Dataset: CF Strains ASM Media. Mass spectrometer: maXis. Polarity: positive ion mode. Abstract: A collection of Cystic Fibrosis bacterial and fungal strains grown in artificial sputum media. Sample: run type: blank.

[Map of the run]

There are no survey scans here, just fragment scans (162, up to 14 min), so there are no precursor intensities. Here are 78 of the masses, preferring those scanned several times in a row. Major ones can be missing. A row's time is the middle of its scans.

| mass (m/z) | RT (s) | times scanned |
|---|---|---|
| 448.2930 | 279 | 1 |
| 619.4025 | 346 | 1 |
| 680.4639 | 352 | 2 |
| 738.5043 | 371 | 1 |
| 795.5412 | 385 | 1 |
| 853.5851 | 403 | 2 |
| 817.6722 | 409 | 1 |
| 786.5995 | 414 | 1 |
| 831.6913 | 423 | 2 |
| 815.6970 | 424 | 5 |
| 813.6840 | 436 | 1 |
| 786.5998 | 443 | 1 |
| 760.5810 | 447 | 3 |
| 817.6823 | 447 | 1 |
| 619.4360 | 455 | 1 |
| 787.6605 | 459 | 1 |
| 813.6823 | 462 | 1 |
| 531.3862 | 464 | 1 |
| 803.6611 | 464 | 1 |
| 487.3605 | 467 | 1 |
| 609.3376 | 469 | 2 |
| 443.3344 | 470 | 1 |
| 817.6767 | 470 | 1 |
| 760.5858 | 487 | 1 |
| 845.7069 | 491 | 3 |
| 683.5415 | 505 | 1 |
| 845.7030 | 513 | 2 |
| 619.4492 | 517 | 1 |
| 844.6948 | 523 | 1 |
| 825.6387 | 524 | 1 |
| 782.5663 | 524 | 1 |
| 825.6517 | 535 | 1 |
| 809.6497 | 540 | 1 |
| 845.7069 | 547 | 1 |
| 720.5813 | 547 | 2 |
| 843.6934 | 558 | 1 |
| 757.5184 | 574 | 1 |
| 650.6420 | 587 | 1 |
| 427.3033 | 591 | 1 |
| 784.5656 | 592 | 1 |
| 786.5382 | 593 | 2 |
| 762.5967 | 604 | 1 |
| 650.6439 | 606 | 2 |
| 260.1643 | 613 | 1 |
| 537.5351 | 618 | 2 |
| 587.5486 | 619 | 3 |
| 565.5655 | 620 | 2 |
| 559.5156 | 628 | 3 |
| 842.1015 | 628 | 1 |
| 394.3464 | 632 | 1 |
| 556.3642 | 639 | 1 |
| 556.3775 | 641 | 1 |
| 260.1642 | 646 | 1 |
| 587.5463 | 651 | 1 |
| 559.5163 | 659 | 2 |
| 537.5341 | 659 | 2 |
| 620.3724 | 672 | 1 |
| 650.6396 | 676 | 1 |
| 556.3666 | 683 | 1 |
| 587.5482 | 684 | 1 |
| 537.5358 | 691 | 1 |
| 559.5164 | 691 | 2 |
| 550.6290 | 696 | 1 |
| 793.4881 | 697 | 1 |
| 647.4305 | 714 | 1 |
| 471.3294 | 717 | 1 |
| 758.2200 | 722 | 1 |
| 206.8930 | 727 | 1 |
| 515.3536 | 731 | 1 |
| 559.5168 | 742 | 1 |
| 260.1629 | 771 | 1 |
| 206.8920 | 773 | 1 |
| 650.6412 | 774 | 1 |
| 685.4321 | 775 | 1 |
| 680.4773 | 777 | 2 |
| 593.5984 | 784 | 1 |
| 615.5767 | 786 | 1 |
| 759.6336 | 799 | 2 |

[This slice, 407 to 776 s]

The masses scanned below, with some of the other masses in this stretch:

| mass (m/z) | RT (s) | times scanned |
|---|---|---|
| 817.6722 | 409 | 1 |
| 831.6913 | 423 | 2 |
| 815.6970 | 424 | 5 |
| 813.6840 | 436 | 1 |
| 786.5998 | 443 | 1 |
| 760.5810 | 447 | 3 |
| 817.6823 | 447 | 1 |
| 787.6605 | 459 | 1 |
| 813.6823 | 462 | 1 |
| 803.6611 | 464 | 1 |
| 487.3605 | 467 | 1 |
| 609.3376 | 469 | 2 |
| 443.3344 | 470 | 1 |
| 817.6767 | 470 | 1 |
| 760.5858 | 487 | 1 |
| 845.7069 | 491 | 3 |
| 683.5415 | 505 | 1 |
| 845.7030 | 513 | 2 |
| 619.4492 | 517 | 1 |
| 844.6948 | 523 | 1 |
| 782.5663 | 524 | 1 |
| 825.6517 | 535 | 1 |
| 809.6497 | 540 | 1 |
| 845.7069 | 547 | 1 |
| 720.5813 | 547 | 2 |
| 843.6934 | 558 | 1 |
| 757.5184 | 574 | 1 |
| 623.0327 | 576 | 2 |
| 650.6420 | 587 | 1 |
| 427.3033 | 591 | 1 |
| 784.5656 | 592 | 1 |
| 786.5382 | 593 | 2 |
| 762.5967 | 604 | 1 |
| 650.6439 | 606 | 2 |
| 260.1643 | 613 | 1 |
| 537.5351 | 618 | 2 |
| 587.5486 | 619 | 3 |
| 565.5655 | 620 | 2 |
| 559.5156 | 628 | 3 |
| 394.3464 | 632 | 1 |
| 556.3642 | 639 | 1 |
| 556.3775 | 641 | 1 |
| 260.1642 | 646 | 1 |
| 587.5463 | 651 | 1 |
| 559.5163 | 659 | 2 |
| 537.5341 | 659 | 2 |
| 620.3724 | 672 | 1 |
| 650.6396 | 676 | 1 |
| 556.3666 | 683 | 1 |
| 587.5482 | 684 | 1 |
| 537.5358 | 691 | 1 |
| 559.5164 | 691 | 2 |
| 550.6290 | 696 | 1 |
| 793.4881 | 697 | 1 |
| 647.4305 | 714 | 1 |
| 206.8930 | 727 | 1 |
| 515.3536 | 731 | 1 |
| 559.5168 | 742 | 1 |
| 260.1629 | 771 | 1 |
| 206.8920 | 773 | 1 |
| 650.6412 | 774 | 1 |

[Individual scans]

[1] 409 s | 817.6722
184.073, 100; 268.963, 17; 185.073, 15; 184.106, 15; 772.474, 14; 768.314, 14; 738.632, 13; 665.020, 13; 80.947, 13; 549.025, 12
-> Tentative composition C46H94N2O7P+. A better scan would help confirm this.

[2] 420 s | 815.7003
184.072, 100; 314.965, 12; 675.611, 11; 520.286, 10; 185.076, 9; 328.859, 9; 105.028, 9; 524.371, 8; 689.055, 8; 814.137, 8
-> SM 42:1;O2, C47H95N2O6P, [M+H]+; sphingomyelin by its class-specific fragments.
Peaks: 184.072 C5H15NO4P+ | 675.611 C39H84N2O4P+

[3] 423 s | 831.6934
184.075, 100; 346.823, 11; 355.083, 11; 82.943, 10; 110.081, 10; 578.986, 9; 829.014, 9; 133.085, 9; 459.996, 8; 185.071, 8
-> A weak lead: SM 42:0;O4, C47H97N2O8P, [M+H-H2O]+. Confidence 0.57.

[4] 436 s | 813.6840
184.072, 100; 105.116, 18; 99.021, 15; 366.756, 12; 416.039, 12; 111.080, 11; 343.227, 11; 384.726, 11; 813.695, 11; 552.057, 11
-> Lipid: SM 42:2;O2 (C47H93N2O6P, [M+H]+).
Peaks: 99.021 CH8O3P+ | 111.080 C7H11O+ | 184.072 C5H15NO4P+

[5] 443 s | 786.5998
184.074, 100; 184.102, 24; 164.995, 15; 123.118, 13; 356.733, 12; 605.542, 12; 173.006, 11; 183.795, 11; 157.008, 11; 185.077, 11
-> Lipid: PC 36:2 (C44H84NO8P, [M+H]+).
Peaks: 123.118 C9H15+ | 164.995 C4H6O5P+

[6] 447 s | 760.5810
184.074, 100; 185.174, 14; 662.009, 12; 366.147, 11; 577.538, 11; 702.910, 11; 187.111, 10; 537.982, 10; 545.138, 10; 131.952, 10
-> Fragments are those of a phosphatidylcholine. Mass fits PC 34:1, C42H82NO8P, as [M+H]+.
Peaks: 184.074 C5H15NO4P+ | 187.111 C13H15O+ | 577.538 C41H69O+

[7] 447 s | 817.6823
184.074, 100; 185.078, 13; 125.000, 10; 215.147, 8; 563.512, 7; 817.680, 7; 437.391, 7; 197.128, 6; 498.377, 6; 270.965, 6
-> Tentative composition C46H94N2O7P+. Confidence 0.69.
Peaks: 184.074 C5H15NO4P+ | 197.128 C10H17N2O2+ | 817.680 C46H94N2O7P+ precursor

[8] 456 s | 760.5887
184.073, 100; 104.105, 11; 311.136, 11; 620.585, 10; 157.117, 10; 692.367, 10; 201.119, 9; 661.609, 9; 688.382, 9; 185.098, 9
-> PC 34:1, C42H82NO8P, [M+H]+; phosphatidylcholine by its class-specific fragments.
Peaks: 184.073 C5H15NO4P+

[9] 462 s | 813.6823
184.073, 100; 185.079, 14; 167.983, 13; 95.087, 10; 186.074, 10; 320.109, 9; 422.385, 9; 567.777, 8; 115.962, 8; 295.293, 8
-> SM 42:2;O2, C47H93N2O6P, [M+H]+; sphingomyelin by its class-specific fragments.
Peaks: 184.073 C5H15NO4P+

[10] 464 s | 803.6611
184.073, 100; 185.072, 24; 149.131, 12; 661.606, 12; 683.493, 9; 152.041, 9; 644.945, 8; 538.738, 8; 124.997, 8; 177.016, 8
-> Tentative composition C45H92N2O7P+.
Peaks: 124.997 C4HN2O3+ | 184.073 C5H15NO4P+

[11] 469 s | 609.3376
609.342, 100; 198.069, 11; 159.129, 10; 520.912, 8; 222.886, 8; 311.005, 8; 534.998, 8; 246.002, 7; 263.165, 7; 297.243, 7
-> Tentative composition C34H50NaO8+. Another ion of the same compound would help confirm this.

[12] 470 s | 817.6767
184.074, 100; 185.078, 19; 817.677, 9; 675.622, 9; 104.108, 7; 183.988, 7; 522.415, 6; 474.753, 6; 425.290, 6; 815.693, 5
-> A weak lead: PC O-38:2, C46H90NO7P, [M+NH4]+. Confidence 0.57.
Peaks: 104.108 C5H14NO+ | 184.074 C5H15NO4P+ | 817.677 C46H94N2O7P+ precursor

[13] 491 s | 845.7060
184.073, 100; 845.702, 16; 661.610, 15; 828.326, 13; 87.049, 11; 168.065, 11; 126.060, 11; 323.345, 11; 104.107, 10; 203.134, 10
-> Probably PC O-40:2, C48H94NO7P, as [M+NH4]+. A better scan would help confirm this. Confidence 0.70.
Peaks: 104.107 C5H14NO+ | 168.065 C8H10NO3+ | 184.073 C5H15NO4P+ | 845.702 C48H98N2O7P+ precursor

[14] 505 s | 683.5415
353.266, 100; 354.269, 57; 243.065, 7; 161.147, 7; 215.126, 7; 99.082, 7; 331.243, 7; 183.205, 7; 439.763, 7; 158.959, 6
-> Ion formula C38H76NaO8+; adduct and structure open. A better scan would help confirm this. Confidence 0.90.

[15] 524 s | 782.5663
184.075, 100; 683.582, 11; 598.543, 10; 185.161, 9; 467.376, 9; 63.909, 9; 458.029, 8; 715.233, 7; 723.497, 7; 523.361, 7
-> Likely formula C44H80NO8P ([M+H]+, ion C44H81NO8P+). Confidence 0.82. Class: Glycerophospholipids.
Peaks: 723.497 C41H72O8P+

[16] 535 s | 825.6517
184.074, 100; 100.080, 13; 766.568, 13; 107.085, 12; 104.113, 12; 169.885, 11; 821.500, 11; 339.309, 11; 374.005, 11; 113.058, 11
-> Tentative composition C47H90N2O7P+.
Peaks: 107.085 C8H11+ | 766.568 C44H81NO7P+

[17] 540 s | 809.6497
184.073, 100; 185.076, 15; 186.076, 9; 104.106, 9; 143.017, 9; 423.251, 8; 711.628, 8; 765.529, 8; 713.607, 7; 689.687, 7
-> Tentative composition C47H90N2O6P+. Confidence 0.51.
Peaks: 104.106 C5H14NO+ | 184.073 C5H15NO4P+

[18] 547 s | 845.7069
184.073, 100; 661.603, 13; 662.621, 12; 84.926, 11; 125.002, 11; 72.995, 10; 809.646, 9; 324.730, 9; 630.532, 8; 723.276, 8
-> A weak lead: PC O-40:2, C48H94NO7P, [M+NH4]+. A better scan would help confirm this. Confidence 0.69.
Peaks: 184.073 C5H15NO4P+

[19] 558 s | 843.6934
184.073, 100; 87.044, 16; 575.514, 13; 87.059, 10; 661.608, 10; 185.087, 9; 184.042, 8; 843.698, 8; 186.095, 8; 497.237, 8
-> A weak lead: PC O-40:3, C48H92NO7P, [M+NH4]+. Confidence 0.57.
Peaks: 87.044 C4H7O2+ | 184.073 C5H15NO4P+

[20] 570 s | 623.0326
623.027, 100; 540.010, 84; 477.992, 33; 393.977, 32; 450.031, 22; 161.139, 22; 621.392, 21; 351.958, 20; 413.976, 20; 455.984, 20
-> Fragments with one fitting formula: 161.139 C6H17N4O+.

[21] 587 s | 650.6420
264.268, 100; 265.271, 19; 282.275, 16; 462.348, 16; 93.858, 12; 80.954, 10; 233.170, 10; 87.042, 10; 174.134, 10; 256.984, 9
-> Probably Cer 42:1;O2, C42H83NO3, as [M+H]+. Confidence 0.74.
Peaks: 264.268 C18H34N+

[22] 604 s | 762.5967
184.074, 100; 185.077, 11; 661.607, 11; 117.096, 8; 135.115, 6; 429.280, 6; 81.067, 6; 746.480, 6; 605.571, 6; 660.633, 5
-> PC 34:0, C42H84NO8P, [M+H]+; phosphatidylcholine by its class-specific fragments.
Peaks: 184.074 C5H15NO4P+

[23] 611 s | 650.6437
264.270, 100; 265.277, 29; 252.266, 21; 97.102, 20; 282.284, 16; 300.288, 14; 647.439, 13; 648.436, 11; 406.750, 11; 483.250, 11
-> Likely formula C42H83NO3 ([M+H]+, ion C42H84NO3+). Confidence 0.74.
Peaks: 97.102 C7H13+ | 264.270 C18H34N+ | 300.288 C18H38NO2+

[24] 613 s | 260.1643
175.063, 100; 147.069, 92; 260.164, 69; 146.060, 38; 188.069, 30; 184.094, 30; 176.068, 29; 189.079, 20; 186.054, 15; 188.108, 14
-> [M+H]+ of C16H21NO2; a weak lead is 2-heptyl-3-hydroxy-4(1H)-Quinolone, CCCCCCCc1nc2ccccc2c(O)c1O or something close to it. Confidence 0.57. Class: Quinolines and derivatives.
Peaks: 146.060 C9H8NO+ | 188.108 C12H14NO+ | 260.164 C16H22NO2+ precursor
Ranked candidates for C16H21NO2 [M+H]+: 2-heptyl-3-hydroxy-4(1H)-Quinolone, CCCCCCCc1nc2ccccc2c(O)c1O, p=0.40 | none of these, p=0.60

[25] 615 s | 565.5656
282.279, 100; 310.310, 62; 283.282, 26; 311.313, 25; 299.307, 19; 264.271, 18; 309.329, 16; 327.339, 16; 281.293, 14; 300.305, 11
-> Likely N-[2-(hexadecanoylamino)ethyl]octadecanamide, CCCCCCCCCCCCCCCCCC(=O)NCCNC(=O)CCCCCCCCCCCCCCC or a close isomer (C36H72N2O2, [M+H]+). Confidence 0.74. Class: Fatty Acyls.
Peaks: 264.271 C18H34N+ | 282.279 C18H36NO+ | 299.307 C18H39N2O+ | 309.329 C20H41N2+ | 310.310 C20H40NO+ | 327.339 C20H43N2O+

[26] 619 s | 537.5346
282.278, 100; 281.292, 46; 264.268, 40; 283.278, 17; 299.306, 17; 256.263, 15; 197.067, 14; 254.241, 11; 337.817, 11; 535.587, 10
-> Tentative composition C34H69N2O2+. Confidence 0.57.
Peaks: 256.263 C16H34NO+ | 264.268 C18H34N+ | 282.278 C18H36NO+ | 299.306 C18H39N2O+
Ranked candidates for C34H68N2O2 [M+H]+: N-[2-(hexadecanoylamino)ethyl]hexadecanamide, CCCCCCCCCCCCCCCC(=O)NCCNC(=O)CCCCCCCCCCCCCCC, p=0.20 | 2-hexyl-N-[2-(2-hexyldecanoylamino)ethyl]decanamide, CCCCCCCCC(CCCCCC)C(=O)NCCNC(=O)C(CCCCCC)CCCCCCCC, p=0.05 | none of these, p=0.75

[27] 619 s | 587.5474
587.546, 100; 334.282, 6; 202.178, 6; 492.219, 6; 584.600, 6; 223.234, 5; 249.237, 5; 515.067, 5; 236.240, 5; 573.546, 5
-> Elutes with scan 25, and the two masses fit one molecule, C36H72N2O2, as [M+H]+ there and [M+Na]+ here. So this ion is probably C36H72N2NaO2+.

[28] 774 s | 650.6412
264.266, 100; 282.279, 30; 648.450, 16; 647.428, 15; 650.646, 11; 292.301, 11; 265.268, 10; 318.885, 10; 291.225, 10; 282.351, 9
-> Lipid: Cer 18:1;O2/24:0 (C42H83NO3, [M+H]+).
Peaks: 264.266 C18H34N+ | 282.279 C18H36NO+ | 292.301 C20H38N+ | 650.646 C42H84NO3+ precursor

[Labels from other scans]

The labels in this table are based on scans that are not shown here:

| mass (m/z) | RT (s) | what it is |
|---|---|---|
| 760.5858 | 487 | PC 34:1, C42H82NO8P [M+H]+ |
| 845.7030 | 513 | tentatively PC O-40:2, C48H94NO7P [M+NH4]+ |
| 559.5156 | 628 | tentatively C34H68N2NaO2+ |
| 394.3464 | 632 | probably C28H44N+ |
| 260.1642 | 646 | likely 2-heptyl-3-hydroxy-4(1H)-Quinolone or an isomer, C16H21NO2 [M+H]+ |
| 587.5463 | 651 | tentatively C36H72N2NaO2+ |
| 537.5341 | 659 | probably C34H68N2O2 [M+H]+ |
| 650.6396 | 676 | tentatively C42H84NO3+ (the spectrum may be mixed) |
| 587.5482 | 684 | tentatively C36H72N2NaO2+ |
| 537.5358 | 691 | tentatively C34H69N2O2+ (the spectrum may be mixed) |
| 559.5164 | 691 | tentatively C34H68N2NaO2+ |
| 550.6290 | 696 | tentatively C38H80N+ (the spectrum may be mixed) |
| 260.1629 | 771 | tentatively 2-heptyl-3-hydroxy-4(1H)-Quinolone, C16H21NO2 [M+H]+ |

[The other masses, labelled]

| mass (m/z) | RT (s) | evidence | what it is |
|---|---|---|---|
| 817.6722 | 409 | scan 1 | tentatively C46H94N2O7P+ |
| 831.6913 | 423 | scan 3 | tentatively SM 42:0;O4, C47H97N2O8P [M+H-H2O]+ |
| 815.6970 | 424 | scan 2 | SM 42:1;O2, C47H95N2O6P [M+H]+ |
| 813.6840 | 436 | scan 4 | SM 42:2;O2, C47H93N2O6P [M+H]+ |
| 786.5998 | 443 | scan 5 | PC 36:2, C44H84NO8P [M+H]+ |
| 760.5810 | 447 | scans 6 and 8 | PC 34:1, C42H82NO8P [M+H]+ |
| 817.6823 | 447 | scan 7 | tentatively C46H94N2O7P+ |
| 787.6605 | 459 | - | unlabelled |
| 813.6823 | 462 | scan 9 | SM 42:2;O2, C47H93N2O6P [M+H]+ |
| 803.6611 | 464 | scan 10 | tentatively C45H92N2O7P+ |
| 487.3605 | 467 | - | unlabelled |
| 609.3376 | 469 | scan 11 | tentatively C34H50NaO8+ |
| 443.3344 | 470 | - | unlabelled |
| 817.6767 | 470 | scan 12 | tentatively PC O-38:2, C46H90NO7P [M+NH4]+ |
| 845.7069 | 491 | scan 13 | likely PC O-40:2, C48H94NO7P [M+NH4]+ |
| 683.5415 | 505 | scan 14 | probably C38H76NaO8+ |
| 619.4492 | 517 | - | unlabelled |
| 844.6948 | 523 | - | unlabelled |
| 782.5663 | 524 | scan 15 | probably C44H80NO8P [M+H]+ |
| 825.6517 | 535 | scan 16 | tentatively C47H90N2O7P+ |
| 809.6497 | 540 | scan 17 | tentatively C47H90N2O6P+ |
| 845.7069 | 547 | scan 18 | tentatively PC O-40:2, C48H94NO7P [M+NH4]+ |
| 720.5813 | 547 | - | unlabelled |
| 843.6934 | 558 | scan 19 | tentatively PC O-40:3, C48H92NO7P [M+NH4]+ |
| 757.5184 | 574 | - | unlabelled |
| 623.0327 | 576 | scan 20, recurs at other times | unlabelled (perhaps background, or a peak's tail) |
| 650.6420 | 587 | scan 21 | likely Cer 42:1;O2, C42H83NO3 [M+H]+ |
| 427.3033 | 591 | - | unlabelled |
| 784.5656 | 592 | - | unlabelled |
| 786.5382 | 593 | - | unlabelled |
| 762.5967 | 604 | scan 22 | PC 34:0, C42H84NO8P [M+H]+ |
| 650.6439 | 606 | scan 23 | probably C42H83NO3 [M+H]+ |
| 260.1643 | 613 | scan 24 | tentatively 2-heptyl-3-hydroxy-4(1H)-Quinolone or an isomer, C16H21NO2 [M+H]+ |
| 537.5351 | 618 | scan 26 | tentatively C34H69N2O2+ |
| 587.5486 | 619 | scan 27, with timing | probably [M+Na]+ of the molecule that gives 565.5655 (likely N-[2-(hexadecanoylamino)ethyl]octadecanamide or an isomer), usually a lab contaminant |
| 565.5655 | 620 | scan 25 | likely N-[2-(hexadecanoylamino)ethyl]octadecanamide or an isomer, C36H72N2O2 [M+H]+, usually a lab contaminant |
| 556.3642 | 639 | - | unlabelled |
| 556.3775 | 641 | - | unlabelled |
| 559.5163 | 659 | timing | probably [M+Na]+ of the molecule that gives 537.5341 (C34H68N2O2) |
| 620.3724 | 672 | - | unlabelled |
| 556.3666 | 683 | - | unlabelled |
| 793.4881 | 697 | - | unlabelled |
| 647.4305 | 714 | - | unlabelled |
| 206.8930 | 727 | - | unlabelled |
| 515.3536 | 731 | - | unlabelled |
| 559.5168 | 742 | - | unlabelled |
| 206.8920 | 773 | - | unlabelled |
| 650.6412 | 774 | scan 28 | Cer 18:1;O2/24:0, C42H83NO3 [M+H]+ |

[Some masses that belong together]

- At 620 s, 2 masses probably come from one molecule, likely N-[2-(hexadecanoylamino)ethyl]octadecanamide or an isomer (C36H72N2O2), usually a lab contaminant: 565.5655 [M+H]+ and 587.5486 [M+Na]+.
- At 659 s, 2 masses probably come from one molecule, C34H68N2O2: 537.5341 [M+H]+ and 559.5163 [M+Na]+.